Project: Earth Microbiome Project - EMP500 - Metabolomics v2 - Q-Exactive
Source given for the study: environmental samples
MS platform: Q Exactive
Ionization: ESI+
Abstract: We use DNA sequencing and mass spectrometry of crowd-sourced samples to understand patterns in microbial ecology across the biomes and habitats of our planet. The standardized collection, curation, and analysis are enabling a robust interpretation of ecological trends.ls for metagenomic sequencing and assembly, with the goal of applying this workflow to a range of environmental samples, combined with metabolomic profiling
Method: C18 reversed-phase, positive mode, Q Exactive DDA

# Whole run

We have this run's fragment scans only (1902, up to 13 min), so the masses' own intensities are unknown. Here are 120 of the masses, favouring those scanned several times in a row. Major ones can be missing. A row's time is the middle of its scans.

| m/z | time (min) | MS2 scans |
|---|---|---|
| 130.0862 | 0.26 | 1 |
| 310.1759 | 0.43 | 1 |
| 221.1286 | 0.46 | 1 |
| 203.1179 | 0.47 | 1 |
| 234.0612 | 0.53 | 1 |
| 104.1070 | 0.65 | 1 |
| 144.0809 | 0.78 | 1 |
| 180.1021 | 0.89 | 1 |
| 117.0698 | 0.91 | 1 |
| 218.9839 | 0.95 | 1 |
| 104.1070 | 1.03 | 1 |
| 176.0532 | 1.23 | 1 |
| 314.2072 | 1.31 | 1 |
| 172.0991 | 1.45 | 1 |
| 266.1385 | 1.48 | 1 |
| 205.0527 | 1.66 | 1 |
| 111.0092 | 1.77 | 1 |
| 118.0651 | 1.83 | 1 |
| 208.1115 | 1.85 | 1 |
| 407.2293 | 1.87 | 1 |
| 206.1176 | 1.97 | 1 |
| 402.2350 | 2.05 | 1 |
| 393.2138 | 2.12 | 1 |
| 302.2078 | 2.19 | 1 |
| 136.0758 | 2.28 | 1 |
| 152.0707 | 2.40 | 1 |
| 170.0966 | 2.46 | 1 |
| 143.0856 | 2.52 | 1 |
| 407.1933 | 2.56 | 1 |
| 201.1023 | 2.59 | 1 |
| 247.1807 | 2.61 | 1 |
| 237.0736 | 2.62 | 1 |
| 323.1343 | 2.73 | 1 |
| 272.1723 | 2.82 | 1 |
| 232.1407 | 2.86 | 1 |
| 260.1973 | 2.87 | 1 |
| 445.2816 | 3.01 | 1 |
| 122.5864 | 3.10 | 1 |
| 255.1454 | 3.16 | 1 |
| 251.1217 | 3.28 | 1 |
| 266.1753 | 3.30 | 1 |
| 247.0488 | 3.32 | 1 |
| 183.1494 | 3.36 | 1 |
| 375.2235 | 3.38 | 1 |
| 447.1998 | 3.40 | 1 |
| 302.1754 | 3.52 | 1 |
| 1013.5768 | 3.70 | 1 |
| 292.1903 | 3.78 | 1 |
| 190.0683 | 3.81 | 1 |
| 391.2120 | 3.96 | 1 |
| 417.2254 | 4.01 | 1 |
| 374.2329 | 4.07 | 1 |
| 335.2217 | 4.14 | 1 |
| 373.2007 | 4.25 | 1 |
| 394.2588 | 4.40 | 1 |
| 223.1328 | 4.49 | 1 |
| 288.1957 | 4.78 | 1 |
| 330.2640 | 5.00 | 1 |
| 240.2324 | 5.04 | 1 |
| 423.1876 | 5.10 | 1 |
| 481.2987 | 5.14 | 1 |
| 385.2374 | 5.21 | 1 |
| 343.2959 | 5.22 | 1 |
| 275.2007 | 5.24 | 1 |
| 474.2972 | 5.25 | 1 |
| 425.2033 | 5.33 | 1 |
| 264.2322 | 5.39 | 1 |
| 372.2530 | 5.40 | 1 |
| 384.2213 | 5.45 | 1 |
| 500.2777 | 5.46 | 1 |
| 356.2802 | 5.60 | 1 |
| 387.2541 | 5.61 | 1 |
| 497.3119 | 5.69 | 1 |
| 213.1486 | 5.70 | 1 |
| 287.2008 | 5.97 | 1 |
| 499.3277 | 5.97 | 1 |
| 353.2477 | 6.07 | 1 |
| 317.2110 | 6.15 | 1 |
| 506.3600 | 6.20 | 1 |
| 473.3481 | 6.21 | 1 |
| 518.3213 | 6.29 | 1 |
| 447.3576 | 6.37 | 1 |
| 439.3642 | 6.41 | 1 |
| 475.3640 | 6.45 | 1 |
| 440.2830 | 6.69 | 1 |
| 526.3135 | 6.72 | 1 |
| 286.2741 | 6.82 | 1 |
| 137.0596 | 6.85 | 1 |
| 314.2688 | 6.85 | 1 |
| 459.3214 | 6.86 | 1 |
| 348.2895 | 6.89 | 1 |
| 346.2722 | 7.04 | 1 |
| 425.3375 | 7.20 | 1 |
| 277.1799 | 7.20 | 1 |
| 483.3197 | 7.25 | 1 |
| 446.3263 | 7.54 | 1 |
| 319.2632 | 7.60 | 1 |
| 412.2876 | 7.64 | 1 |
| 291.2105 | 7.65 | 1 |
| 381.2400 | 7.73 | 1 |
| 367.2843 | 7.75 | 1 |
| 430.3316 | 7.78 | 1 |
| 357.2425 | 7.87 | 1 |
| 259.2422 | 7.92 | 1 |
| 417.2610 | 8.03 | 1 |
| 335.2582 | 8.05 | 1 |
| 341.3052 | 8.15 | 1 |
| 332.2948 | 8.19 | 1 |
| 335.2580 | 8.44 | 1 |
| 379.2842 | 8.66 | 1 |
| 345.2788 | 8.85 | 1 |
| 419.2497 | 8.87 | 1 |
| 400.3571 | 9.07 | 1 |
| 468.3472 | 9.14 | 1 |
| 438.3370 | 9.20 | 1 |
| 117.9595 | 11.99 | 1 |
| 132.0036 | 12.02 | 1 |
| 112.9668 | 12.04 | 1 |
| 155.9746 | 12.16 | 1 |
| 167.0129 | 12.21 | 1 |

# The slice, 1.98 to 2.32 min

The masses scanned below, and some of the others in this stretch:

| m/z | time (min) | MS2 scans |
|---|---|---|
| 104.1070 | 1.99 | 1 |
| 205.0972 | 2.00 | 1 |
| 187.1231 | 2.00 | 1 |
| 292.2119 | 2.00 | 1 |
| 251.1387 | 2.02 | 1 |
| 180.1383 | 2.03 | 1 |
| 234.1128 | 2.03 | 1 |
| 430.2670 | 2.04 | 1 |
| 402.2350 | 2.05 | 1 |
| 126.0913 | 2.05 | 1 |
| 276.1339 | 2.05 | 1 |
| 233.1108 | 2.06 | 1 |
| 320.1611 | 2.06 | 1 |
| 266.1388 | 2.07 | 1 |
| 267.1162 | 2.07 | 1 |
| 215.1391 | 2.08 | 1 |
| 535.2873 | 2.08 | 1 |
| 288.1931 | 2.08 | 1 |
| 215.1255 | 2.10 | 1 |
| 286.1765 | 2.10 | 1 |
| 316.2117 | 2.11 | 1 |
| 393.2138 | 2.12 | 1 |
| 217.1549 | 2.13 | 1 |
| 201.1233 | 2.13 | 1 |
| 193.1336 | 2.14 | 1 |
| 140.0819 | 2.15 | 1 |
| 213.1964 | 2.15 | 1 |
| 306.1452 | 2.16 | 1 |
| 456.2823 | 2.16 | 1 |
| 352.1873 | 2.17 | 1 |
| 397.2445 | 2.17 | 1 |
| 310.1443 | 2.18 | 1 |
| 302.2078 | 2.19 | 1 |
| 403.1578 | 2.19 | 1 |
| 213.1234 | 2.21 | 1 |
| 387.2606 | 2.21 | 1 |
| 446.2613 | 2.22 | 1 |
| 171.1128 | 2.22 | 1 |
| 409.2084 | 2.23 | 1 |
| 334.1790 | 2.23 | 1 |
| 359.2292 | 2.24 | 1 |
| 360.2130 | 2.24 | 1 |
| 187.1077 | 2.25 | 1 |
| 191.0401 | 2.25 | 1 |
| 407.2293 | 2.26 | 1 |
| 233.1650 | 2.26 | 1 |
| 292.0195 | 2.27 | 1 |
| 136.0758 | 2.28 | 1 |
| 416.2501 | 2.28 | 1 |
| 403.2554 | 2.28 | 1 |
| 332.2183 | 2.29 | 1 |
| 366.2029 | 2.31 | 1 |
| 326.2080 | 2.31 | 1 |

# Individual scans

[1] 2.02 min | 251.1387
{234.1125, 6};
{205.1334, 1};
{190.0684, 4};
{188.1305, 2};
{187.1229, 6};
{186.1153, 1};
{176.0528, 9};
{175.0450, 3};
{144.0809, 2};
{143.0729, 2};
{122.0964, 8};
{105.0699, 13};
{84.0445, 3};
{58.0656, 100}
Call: Tentative composition C13H19N2O3+.
Assigned peaks: 58.0656 C3H8N+; 105.0699 C8H9+; 122.0964 C8H12N+; 187.1229 C12H15N2+ (loss of CH2O2 + H2O); 234.1125 C13H16NO3+ (loss of NH3)

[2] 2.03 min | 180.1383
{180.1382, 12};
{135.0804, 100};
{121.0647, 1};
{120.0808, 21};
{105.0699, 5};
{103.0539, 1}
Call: Composition C11H18NO+; not identified further.
Assigned peaks: 105.0699 C8H9+ (loss of C3H9NO); 120.0808 C8H10N+ (loss of C3H8O); 135.0804 C9H11O+ (loss of C2H7N); 180.1382 C11H18NO+ precursor

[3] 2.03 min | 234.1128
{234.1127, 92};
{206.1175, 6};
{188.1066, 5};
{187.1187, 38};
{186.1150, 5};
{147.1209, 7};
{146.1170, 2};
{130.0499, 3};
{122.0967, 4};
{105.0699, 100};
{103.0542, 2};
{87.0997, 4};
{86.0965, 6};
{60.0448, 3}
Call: Composition C13H16NO3+; not identified further.
Assigned peaks: 86.0965 C5H12N+; 105.0699 C8H9+; 188.1066 C12H14NO+ (loss of CH2O2); 206.1175 C12H16NO2+ (loss of CO); 234.1127 C13H16NO3+ precursor

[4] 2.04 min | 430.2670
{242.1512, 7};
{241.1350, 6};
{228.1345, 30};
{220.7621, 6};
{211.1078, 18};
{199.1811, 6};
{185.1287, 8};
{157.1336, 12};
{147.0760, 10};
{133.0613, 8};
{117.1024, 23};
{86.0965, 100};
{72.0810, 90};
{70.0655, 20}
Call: Ion C19H36N5O6+, likely [M+H]+ of C19H35N5O6; structure open. This scan alone may not settle the call.
Chance of each structure for C19H35N5O6 [M+H]+: CC(C)CC(N)C(=O)NC(CCC(N)=O)C(=O)NC(C)C(=O)NC(C(=O)O)C(C)C, p=0.17; CCC(C)C(N)C(=O)NC(CCC(N)=O)C(=O)NC(C)C(=O)NC(C(=O)O)C(C)C (in silico), p=0.10; something else, p=0.73
Assigned peaks: 70.0655 C4H8N+; 72.0810 C4H10N+; 86.0965 C5H12N+; 117.1024 C5H13N2O+; 133.0613 C4H9N2O3+; 147.0760 C5H11N2O3+; 157.1336 C8H17N2O+; 185.1287 C9H17N2O2+; 199.1811 C11H23N2O+; 211.1078 C10H15N2O3+; 228.1345 C10H18N3O3+

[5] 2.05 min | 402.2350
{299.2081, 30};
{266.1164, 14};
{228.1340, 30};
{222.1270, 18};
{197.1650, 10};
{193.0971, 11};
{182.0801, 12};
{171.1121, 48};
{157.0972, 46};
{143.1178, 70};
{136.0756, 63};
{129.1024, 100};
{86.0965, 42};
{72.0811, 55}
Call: Ion C17H32N5O6+, likely [M+H]+ of C17H31N5O6; structure open.
Assigned peaks: 72.0811 C4H10N+; 86.0965 C5H12N+; 129.1024 C6H13N2O+; 136.0756 C8H10NO+; 143.1178 C7H15N2O+; 157.0972 C7H13N2O2+; 171.1121 C8H15N2O2+; 182.0801 C7H10N4O2+•; 193.0971 C10H13N2O2+; 197.1650 C11H21N2O+; 228.1340 C10H18N3O3+; 299.2081 C14H27N4O3+

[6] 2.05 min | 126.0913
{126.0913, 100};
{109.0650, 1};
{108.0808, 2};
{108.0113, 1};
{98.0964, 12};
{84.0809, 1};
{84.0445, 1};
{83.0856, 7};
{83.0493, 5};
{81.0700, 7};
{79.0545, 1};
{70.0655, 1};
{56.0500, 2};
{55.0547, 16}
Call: Composition C7H12NO+; not identified further.
Assigned peaks: 55.0547 C4H7+ (loss of C3H5NO); 56.0500 C3H6N+ (loss of C4H6O); 70.0655 C4H8N+ (loss of C3H4O); 79.0545 C6H7+ (loss of CH5NO); 81.0700 C6H9+ (loss of CH3NO); 83.0493 C5H7O+ (loss of C2H5N); 83.0856 C6H11+ (loss of HNCO); 84.0445 C4H6NO+ (loss of C3H6); 98.0964 C6H12N+ (loss of CO); 108.0808 C7H10N+ (loss of H2O); 109.0650 C7H9O+ (loss of NH3); 126.0913 C7H12NO+ precursor

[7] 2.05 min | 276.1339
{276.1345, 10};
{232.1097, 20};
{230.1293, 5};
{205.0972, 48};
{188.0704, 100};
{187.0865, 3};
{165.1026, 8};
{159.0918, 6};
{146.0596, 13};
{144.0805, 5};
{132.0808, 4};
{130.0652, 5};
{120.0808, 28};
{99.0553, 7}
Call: [M+H]+ of C14H17N3O3; a weak lead is Alanyl-tryptophan, CC(N)C(=O)NC(Cc1c[nH]c2ccccc12)C(=O)O or something close to it.
Assigned peaks: 99.0553 C4H7N2O+; 120.0808 C8H10N+; 130.0652 C9H8N+; 132.0808 C9H10N+; 144.0805 C10H10N+; 146.0596 C9H8NO+; 159.0918 C10H11N2+; 165.1026 C9H13N2O+; 188.0704 C11H10NO2+ (loss of C3H8N2O); 205.0972 C11H13N2O2+ (loss of C3H5NO); 230.1293 C13H16N3O+ (loss of CH2O2); 276.1345 C14H18N3O3+ precursor

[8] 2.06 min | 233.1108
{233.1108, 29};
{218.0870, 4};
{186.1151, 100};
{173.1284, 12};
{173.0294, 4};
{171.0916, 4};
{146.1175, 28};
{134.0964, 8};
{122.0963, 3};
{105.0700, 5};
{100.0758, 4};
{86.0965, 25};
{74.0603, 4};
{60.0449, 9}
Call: Tentative composition C13H17N2S+.
Assigned peaks: 86.0965 C5H12N+; 105.0700 C8H9+; 134.0964 C9H12N+ (loss of C4H5NS); 186.1151 C12H14N2+•; 233.1108 C13H17N2S+ precursor

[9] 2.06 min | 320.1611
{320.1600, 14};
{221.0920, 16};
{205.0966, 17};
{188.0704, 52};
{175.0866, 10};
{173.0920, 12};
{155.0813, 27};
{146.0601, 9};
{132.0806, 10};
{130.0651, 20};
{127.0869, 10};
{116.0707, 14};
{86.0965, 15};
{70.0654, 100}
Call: [M+H]+ of C16H21N3O4; a weak lead is Pro-Gly-Phe, O=C(CNC(=O)C1CCCN1)NC(Cc1ccccc1)C(=O)O or something close to it.
Assigned peaks: 70.0654 C4H8N+; 86.0965 C5H12N+; 116.0707 C5H10NO2+; 127.0869 C6H11N2O+; 130.0651 C9H8N+; 132.0806 C9H10N+; 146.0601 C9H8NO+; 155.0813 C7H11N2O2+; 173.0920 C7H13N2O3+; 175.0866 C10H11N2O+; 188.0704 C11H10NO2+; 205.0966 C11H13N2O2+; 221.0920 C11H13N2O3+ (loss of C5H9NO); 320.1600 C16H22N3O4+ precursor

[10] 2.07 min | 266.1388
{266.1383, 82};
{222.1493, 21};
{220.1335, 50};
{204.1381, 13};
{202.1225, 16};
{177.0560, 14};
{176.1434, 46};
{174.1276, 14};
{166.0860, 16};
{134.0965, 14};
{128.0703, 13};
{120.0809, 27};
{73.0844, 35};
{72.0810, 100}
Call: Composition C14H20NO4+; not identified further.
Assigned peaks: 72.0810 C4H10N+; 120.0809 C8H10N+; 128.0703 C6H10NO2+; 134.0965 C9H12N+; 166.0860 C9H12NO2+; 174.1276 C12H16N+ (loss of C2H4O4); 176.1434 C12H18N+ (loss of C2H2O4); 202.1225 C13H16NO+ (loss of CH2O2 + H2O); 204.1381 C13H18NO+ (loss of CH2O3); 220.1335 C13H18NO2+ (loss of CH2O2); 222.1493 C13H20NO2+ (loss of CO2); 266.1383 C14H20NO4+ precursor

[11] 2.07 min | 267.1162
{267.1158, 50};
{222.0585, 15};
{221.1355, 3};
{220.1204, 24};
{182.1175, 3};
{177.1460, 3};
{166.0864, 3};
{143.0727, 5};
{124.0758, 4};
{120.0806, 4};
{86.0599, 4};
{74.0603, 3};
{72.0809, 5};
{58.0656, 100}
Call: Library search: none. Formula candidates: C13H19N2O2S+, score 0.71. If right, neutral C13H18N2O2S, [M+H]+. Under C13H19N2O2S+: peaks explained: 222.0585 C11H12NO2S+, 120.0806 C8H10N+, 72.0809 C4H10N+, 58.0656 C3H8N+. Precursor loses C2H7N to 222.0585.

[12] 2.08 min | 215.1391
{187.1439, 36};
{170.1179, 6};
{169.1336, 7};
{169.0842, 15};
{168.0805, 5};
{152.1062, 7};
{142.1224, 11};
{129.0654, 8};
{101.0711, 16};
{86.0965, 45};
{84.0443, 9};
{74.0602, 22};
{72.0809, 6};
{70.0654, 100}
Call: Ion C10H19N2O3+, likely [M+H]+ of C10H18N2O3; structure open.
Chance of each structure for C10H18N2O3 [M+H]+: CC(C)CC1NC(=O)C(C(C)O)NC1=O, p=0.10; 3-butan-2-yl-6-(1-hydroxyethyl)piperazine-2,5-dione, CCC(C)C1NC(=O)C(C(C)O)NC1=O (in silico), p=0.05; something else, p=0.85
Assigned peaks: 70.0654 C4H8N+; 72.0809 C4H10N+; 74.0602 C3H8NO+; 84.0443 C4H6NO+; 86.0965 C5H12N+; 101.0711 C4H9N2O+; 129.0654 C5H9N2O2+ (loss of C5H10O); 142.1224 C8H16NO+ (loss of C2H3NO2); 152.1062 C9H14NO+ (loss of CH5NO2); 169.1336 C9H17N2O+ (loss of CH2O2); 170.1179 C9H16NO2+ (loss of CH3NO); 187.1439 C9H19N2O2+ (loss of CO)

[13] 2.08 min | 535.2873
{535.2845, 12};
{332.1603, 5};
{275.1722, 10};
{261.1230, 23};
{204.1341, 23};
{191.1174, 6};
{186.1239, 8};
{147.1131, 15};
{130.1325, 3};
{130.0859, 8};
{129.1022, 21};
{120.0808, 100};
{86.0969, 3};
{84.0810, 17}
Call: Ion C25H39N6O7+, likely [M+H]+ of C25H38N6O7; structure open.
Chance of each structure for C25H38N6O7 [M+H]+: CC(=O)NC(C)C(=O)NC(Cc1ccccc1)C(=O)NC(C)C(=O)NCC(=O)NC(CCCCN)C(=O)O (in silico), p=0.20; something else, p=0.80
Assigned peaks: 84.0810 C5H10N+; 120.0808 C8H10N+; 129.1022 C6H13N2O+; 130.0859 C6H12NO2+; 147.1131 C6H15N2O2+; 186.1239 C8H16N3O2+; 191.1174 C11H15N2O+; 204.1341 C8H18N3O3+; 261.1230 C14H17N2O3+; 275.1722 C11H23N4O4+; 332.1603 C17H22N3O4+; 535.2845 C25H39N6O7+ precursor

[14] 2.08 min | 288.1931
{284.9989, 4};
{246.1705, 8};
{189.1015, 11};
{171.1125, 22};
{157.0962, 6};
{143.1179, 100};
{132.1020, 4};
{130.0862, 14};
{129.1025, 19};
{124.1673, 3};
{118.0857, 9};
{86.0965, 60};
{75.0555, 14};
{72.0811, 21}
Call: Ion C13H26N3O4+, likely [M+H]+ of C13H25N3O4; structure open.
Chance of each structure for C13H25N3O4 [M+H]+: Gly-Ile-Val, CCC(C)C(NC(=O)CN)C(=O)NC(C(=O)O)C(C)C, p=0.23; Gly-Leu-Val, CC(C)CC(NC(=O)CN)C(=O)NC(C(=O)O)C(C)C, p=0.07; something else, p=0.70
Assigned peaks: 72.0811 C4H10N+; 75.0555 C2H7N2O+; 86.0965 C5H12N+; 118.0857 C5H12NO2+; 129.1025 C6H13N2O+; 130.0862 C6H12NO2+; 132.1020 C6H14NO2+; 143.1179 C7H15N2O+; 157.0962 C7H13N2O2+; 171.1125 C8H15N2O2+; 189.1015 C11H13N2O+; 246.1705 C12H24NO4+ (loss of CH2N2)

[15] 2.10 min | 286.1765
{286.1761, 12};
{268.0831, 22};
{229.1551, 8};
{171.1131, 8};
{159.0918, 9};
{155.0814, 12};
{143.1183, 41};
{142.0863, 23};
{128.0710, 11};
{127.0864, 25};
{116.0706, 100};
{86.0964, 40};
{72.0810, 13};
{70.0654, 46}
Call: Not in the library, but it fragments like H-Gly-Gly-Pro-OH (NCC(=O)NCC(=O)N1CCCC1C(=O)O) offset by +56.0626 = +C4H8. That gives C13H23N3O4 ([M+H]+). The link is tentative.
Assigned peaks: 70.0654 C4H8N+; 116.0706 C5H10NO2+; 127.0864 C6H11N2O+; 128.0710 C6H10NO2+; 143.1183 C7H15N2O+; 155.0814 C7H11N2O2+; 171.1131 C8H15N2O2+; 229.1551 C11H21N2O3+ (loss of C2H3NO); 286.1761 C13H24N3O4+ precursor

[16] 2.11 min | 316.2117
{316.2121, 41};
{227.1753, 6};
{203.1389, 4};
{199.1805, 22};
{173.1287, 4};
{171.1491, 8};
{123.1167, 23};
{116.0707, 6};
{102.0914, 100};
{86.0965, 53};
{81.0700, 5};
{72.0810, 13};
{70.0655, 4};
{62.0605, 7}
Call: Ion C16H30NO5+, likely [M+H]+ of C16H29NO5; structure open.
Chance of each structure for C16H29NO5 [M+H]+: COC(=O)CCC(=O)OCCN1C(C)(C)CC(O)CC1(C)C, p=0.10; CC1(C)CC(OC(=O)CCCC(=O)O)CC(C)(C)N1CCO (in silico), p=0.04; COC(=O)CCC(=O)OC1CC(C)(C)N(CCO)C(C)(C)C1 (in silico), p=0.04; something else, p=0.82
Assigned peaks: 62.0605 C2H8NO+; 70.0655 C4H8N+; 72.0810 C4H10N+; 81.0700 C6H9+; 86.0965 C5H12N+; 102.0914 C5H12NO+; 116.0707 C5H10NO2+; 123.1167 C9H15+; 316.2121 C16H30NO5+ precursor

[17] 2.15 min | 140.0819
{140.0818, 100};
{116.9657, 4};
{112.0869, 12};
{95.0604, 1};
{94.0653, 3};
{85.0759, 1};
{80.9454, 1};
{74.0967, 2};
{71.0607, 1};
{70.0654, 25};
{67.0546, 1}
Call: Ion C6H10N3O+, likely [M+H]+ of C6H9N3O; structure open.
Assigned peaks: 70.0654 C4H8N+ (loss of C2H2N2O); 112.0869 C5H10N3+ (loss of CO); 140.0818 C6H10N3O+ precursor

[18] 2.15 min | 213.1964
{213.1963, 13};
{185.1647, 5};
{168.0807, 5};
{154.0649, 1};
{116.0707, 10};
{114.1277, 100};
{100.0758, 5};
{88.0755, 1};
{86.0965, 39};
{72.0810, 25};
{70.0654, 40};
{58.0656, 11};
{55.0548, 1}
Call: Composition C12H25N2O+; not identified further.
Assigned peaks: 58.0656 C3H8N+; 70.0654 C4H8N+; 72.0810 C4H10N+; 86.0965 C5H12N+; 100.0758 C5H10NO+; 114.1277 C7H16N+ (loss of C5H9NO); 185.1647 C10H21N2O+ (loss of C2H4); 213.1963 C12H25N2O+ precursor

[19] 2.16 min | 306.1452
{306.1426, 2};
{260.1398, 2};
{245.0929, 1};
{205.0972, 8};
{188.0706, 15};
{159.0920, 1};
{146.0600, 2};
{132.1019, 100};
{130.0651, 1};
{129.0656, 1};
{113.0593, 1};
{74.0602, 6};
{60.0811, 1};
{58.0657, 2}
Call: Tentative composition C15H20N3O4+. This ion alone may not settle the call.
Assigned peaks: 74.0602 C3H8NO+; 132.1019 C6H14NO2+; 188.0706 C11H10NO2+; 205.0972 C11H13N2O2+; 306.1426 C15H20N3O4+ precursor

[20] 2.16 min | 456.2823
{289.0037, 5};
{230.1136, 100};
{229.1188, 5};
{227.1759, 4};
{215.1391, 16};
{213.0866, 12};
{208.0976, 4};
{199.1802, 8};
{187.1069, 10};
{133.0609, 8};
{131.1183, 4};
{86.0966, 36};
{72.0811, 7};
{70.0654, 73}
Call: Ion C21H38N5O6+, likely [M+H]+ of C21H37N5O6; structure open. Class: Polypeptides.
Assigned peaks: 70.0654 C4H8N+; 72.0811 C4H10N+; 86.0966 C5H12N+; 133.0609 C4H9N2O3+; 187.1069 C8H15N2O3+; 199.1802 C11H23N2O+; 208.0976 C11H14NO3+; 213.0866 C9H13N2O4+; 215.1391 C10H19N2O3+; 229.1188 C10H17N2O4+; 230.1136 C9H16N3O4+

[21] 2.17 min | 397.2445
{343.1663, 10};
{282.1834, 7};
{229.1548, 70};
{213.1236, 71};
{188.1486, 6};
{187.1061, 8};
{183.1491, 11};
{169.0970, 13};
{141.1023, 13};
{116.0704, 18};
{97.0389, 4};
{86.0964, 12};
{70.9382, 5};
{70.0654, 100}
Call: Ion C19H33N4O5+, likely [M+H]+ of C19H32N4O5; structure open. Class: Polypeptides.
Assigned peaks: 70.0654 C4H8N+; 86.0964 C5H12N+; 97.0389 C4H5N2O+; 116.0704 C5H10NO2+; 141.1023 C7H13N2O+; 169.0970 C8H13N2O2+; 183.1491 C10H19N2O+; 213.1236 C10H17N2O3+; 229.1548 C11H21N2O3+

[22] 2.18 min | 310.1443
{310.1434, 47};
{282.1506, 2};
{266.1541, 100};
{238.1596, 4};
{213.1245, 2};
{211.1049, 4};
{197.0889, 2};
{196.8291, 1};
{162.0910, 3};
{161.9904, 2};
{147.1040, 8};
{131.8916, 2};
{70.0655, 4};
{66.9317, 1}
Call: The ion is best explained as C19H20NO3+.
Assigned peaks: 70.0655 C4H8N+; 238.1596 C17H20N+ (loss of C2O3); 266.1541 C18H20NO+ (loss of CO2); 310.1434 C19H20NO3+ precursor

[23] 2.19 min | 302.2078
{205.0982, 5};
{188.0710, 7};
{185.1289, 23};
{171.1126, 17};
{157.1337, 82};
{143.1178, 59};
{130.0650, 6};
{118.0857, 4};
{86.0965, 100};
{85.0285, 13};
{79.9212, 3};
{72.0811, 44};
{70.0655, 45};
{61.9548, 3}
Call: Ion C14H28N3O4+, likely [M+H]+ of C14H27N3O4; structure open.
Assigned peaks: 70.0655 C4H8N+; 72.0811 C4H10N+; 85.0285 C4H5O2+; 86.0965 C5H12N+; 118.0857 C5H12NO2+; 130.0650 C9H8N+; 143.1178 C7H15N2O+; 157.1337 C8H17N2O+; 171.1126 C8H15N2O2+; 185.1289 C9H17N2O2+

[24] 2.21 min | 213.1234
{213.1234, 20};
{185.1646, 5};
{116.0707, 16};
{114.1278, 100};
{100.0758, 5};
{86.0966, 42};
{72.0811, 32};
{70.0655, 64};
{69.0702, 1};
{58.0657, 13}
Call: Composition C10H17N2O3+; not identified further.
Assigned peaks: 58.0657 C3H8N+; 70.0655 C4H8N+; 72.0811 C4H10N+; 86.0966 C5H12N+; 100.0758 C5H10NO+; 114.1278 C7H16N+ (loss of C3HNO3); 116.0707 C5H10NO2+ (loss of C5H7NO); 213.1234 C10H17N2O3+ precursor

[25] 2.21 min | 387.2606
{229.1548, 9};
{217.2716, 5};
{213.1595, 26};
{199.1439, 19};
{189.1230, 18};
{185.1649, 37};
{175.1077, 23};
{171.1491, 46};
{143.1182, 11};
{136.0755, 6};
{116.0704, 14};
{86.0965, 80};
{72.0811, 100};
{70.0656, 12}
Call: Ion C18H35N4O5+, likely [M+H]+ of C18H34N4O5; structure open.
Assigned peaks: 70.0656 C4H8N+; 72.0811 C4H10N+; 86.0965 C5H12N+; 116.0704 C5H10NO2+; 136.0755 C8H10NO+; 143.1182 C7H15N2O+; 171.1491 C9H19N2O+; 175.1077 C7H15N2O3+; 185.1649 C10H21N2O+; 189.1230 C8H17N2O3+; 199.1439 C10H19N2O2+; 213.1595 C11H21N2O2+; 229.1548 C11H21N2O3+

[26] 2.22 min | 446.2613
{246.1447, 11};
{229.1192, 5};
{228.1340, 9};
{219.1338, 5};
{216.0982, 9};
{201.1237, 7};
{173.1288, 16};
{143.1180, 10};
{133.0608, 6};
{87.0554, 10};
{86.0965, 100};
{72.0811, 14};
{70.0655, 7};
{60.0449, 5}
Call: Ion C19H36N5O7+, likely [M+H]+ of C19H35N5O7; structure open.
Assigned peaks: 60.0449 C2H6NO+; 70.0655 C4H8N+; 72.0811 C4H10N+; 86.0965 C5H12N+; 87.0554 C3H7N2O+; 133.0608 C4H9N2O3+; 143.1180 C7H15N2O+; 173.1288 C8H17N2O2+; 201.1237 C9H17N2O3+; 216.0982 C8H14N3O4+; 219.1338 C9H19N2O4+; 228.1340 C10H18N3O3+; 229.1192 C10H17N2O4+; 246.1447 C10H20N3O4+

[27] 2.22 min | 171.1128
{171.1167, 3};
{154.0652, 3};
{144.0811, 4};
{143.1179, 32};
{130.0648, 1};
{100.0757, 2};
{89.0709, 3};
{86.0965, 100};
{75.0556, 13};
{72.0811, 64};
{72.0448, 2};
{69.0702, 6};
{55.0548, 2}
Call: Composition C8H15N2O2+; not identified further.
Assigned peaks: 69.0702 C5H9+; 72.0811 C4H10N+ (loss of C4H5NO2); 75.0556 C2H7N2O+ (loss of C6H8O); 86.0965 C5H12N+ (loss of C3H3NO2); 143.1179 C7H15N2O+ (loss of CO)

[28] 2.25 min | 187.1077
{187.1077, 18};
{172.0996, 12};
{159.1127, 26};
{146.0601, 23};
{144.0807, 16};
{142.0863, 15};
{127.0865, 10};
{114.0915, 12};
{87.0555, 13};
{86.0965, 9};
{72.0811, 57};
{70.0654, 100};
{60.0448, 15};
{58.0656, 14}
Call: Composition C8H15N2O3+; not identified further. May be an in-source fragment.
Assigned peaks: 58.0656 C3H8N+; 60.0448 C2H6NO+; 70.0654 C4H8N+; 72.0811 C4H10N+; 86.0965 C5H12N+; 87.0555 C3H7N2O+; 114.0915 C6H12NO+ (loss of C2H3NO2); 127.0865 C6H11N2O+ (loss of C2H4O2); 142.0863 C7H12NO2+ (loss of CH3NO); 159.1127 C7H15N2O2+ (loss of CO); 187.1077 C8H15N2O3+ precursor

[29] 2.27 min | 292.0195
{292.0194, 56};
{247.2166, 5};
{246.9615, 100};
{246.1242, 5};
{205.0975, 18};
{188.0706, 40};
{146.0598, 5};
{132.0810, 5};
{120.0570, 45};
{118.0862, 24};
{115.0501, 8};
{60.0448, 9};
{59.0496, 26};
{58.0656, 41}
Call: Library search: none. Formula candidates: C14H11ClNO2S+, score 0.77; C7H12NNaO8P+, score 0.09. If right, neutral C14H10ClNO2S, [M+H]+. Under C14H11ClNO2S+: assigned ions: 188.0706 C11H10NO2+, 146.0598 C9H8NO+, 60.0448 C2H6NO+. Precursor loses C2H7N to 246.9615.

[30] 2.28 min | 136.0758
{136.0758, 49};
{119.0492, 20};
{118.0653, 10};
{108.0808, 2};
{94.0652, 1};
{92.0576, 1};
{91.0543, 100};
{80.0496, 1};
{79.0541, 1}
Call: Composition C8H10NO+; not identified further.
Assigned peaks: 91.0543 C7H7+ (loss of CH3NO); 118.0653 C8H8N+ (loss of H2O); 119.0492 C8H7O+ (loss of NH3); 136.0758 C8H10NO+ precursor

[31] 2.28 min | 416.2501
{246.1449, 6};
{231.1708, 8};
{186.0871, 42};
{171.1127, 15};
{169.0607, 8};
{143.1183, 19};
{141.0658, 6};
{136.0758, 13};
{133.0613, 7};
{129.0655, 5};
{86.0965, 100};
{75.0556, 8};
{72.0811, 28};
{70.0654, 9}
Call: Ion C18H34N5O6+, likely [M+H]+ of C18H33N5O6; structure open.
Assigned peaks: 70.0654 C4H8N+; 72.0811 C4H10N+; 75.0556 C2H7N2O+; 86.0965 C5H12N+; 129.0655 C5H9N2O2+; 133.0613 C4H9N2O3+; 136.0758 C8H10NO+; 141.0658 C6H9N2O2+; 143.1183 C7H15N2O+; 169.0607 C7H9N2O3+; 171.1127 C8H15N2O2+; 186.0871 C7H12N3O3+; 231.1708 C11H23N2O3+; 246.1449 C10H20N3O4+

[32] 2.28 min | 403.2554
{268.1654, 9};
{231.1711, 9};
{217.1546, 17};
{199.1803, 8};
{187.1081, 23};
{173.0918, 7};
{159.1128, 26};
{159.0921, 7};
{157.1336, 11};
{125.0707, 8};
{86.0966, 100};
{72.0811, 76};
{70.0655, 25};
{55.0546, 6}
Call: Ion C18H35N4O6+, likely [M+H]+ of C18H34N4O6; structure open.
Assigned peaks: 55.0546 C4H7+; 70.0655 C4H8N+; 72.0811 C4H10N+; 86.0966 C5H12N+; 125.0707 C6H9N2O+; 157.1336 C8H17N2O+; 159.0921 C10H11N2+; 159.1128 C7H15N2O2+; 173.0918 C7H13N2O3+; 187.1081 C8H15N2O3+; 199.1803 C11H23N2O+; 217.1546 C10H21N2O3+; 231.1711 C11H23N2O3+; 268.1654 C13H22N3O3+

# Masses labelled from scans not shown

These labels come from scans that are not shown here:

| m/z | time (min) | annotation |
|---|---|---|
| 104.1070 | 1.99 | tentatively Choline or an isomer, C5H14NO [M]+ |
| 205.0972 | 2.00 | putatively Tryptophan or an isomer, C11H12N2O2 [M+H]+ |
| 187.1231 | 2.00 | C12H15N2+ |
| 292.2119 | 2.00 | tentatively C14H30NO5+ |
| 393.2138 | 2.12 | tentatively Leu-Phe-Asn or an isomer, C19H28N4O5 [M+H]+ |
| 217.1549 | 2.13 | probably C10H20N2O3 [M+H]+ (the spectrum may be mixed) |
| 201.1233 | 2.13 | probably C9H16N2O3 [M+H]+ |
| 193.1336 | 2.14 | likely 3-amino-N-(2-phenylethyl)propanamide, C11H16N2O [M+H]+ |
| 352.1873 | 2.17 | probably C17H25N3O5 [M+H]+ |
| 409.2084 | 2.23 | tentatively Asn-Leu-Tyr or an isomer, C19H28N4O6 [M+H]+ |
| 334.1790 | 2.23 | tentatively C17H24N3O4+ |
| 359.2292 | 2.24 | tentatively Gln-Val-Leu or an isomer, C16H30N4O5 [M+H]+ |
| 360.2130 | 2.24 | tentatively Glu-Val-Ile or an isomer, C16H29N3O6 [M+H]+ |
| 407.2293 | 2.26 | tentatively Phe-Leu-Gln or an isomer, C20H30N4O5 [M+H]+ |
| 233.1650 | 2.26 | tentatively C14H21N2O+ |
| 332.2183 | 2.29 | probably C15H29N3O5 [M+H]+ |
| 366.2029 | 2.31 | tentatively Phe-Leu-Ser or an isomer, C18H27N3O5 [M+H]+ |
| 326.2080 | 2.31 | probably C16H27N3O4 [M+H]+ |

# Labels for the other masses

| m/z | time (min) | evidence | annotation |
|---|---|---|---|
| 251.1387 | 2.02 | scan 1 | tentatively C13H19N2O3+ |
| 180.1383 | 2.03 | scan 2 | C11H18NO+ |
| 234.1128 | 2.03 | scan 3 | C13H16NO3+ |
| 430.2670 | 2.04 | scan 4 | probably C19H35N5O6 [M+H]+ |
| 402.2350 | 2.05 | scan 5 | probably C17H31N5O6 [M+H]+ |
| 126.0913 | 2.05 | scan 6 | C7H12NO+ |
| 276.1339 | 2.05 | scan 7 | tentatively Alanyl-tryptophan or an isomer, C14H17N3O3 [M+H]+ |
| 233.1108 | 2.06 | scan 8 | tentatively C13H17N2S+ |
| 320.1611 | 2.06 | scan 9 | tentatively Pro-Gly-Phe or an isomer, C16H21N3O4 [M+H]+ |
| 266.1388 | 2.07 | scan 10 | C14H20NO4+ |
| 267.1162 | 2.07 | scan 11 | unknown |
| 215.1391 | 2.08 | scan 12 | probably C10H18N2O3 [M+H]+ |
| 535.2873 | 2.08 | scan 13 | probably C25H38N6O7 [M+H]+ |
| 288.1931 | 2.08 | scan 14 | probably C13H25N3O4 [M+H]+ |
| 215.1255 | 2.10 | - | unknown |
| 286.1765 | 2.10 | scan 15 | probably C13H23N3O4 [M+H]+ |
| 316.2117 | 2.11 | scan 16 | probably C16H29NO5 [M+H]+ |
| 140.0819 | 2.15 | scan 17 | probably C6H9N3O [M+H]+ |
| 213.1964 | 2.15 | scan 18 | C12H25N2O+ |
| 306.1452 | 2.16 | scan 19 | tentatively C15H20N3O4+ |
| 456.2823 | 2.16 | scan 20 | probably C21H37N5O6 [M+H]+ |
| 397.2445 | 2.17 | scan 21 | probably C19H32N4O5 [M+H]+ |
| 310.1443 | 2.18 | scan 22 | C19H20NO3+ |
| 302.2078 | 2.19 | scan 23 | probably C14H27N3O4 [M+H]+ |
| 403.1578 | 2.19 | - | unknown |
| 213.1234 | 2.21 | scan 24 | C10H17N2O3+ |
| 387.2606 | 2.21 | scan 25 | probably C18H34N4O5 [M+H]+ |
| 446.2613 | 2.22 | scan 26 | probably C19H35N5O7 [M+H]+ |
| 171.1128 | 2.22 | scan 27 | C8H15N2O2+ |
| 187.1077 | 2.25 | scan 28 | C8H15N2O3+ |
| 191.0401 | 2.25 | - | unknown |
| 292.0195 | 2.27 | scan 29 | unknown |
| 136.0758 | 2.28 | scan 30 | C8H10NO+ |
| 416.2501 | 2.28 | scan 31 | probably C18H33N5O6 [M+H]+ |
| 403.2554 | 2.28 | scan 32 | probably C18H34N4O6 [M+H]+ |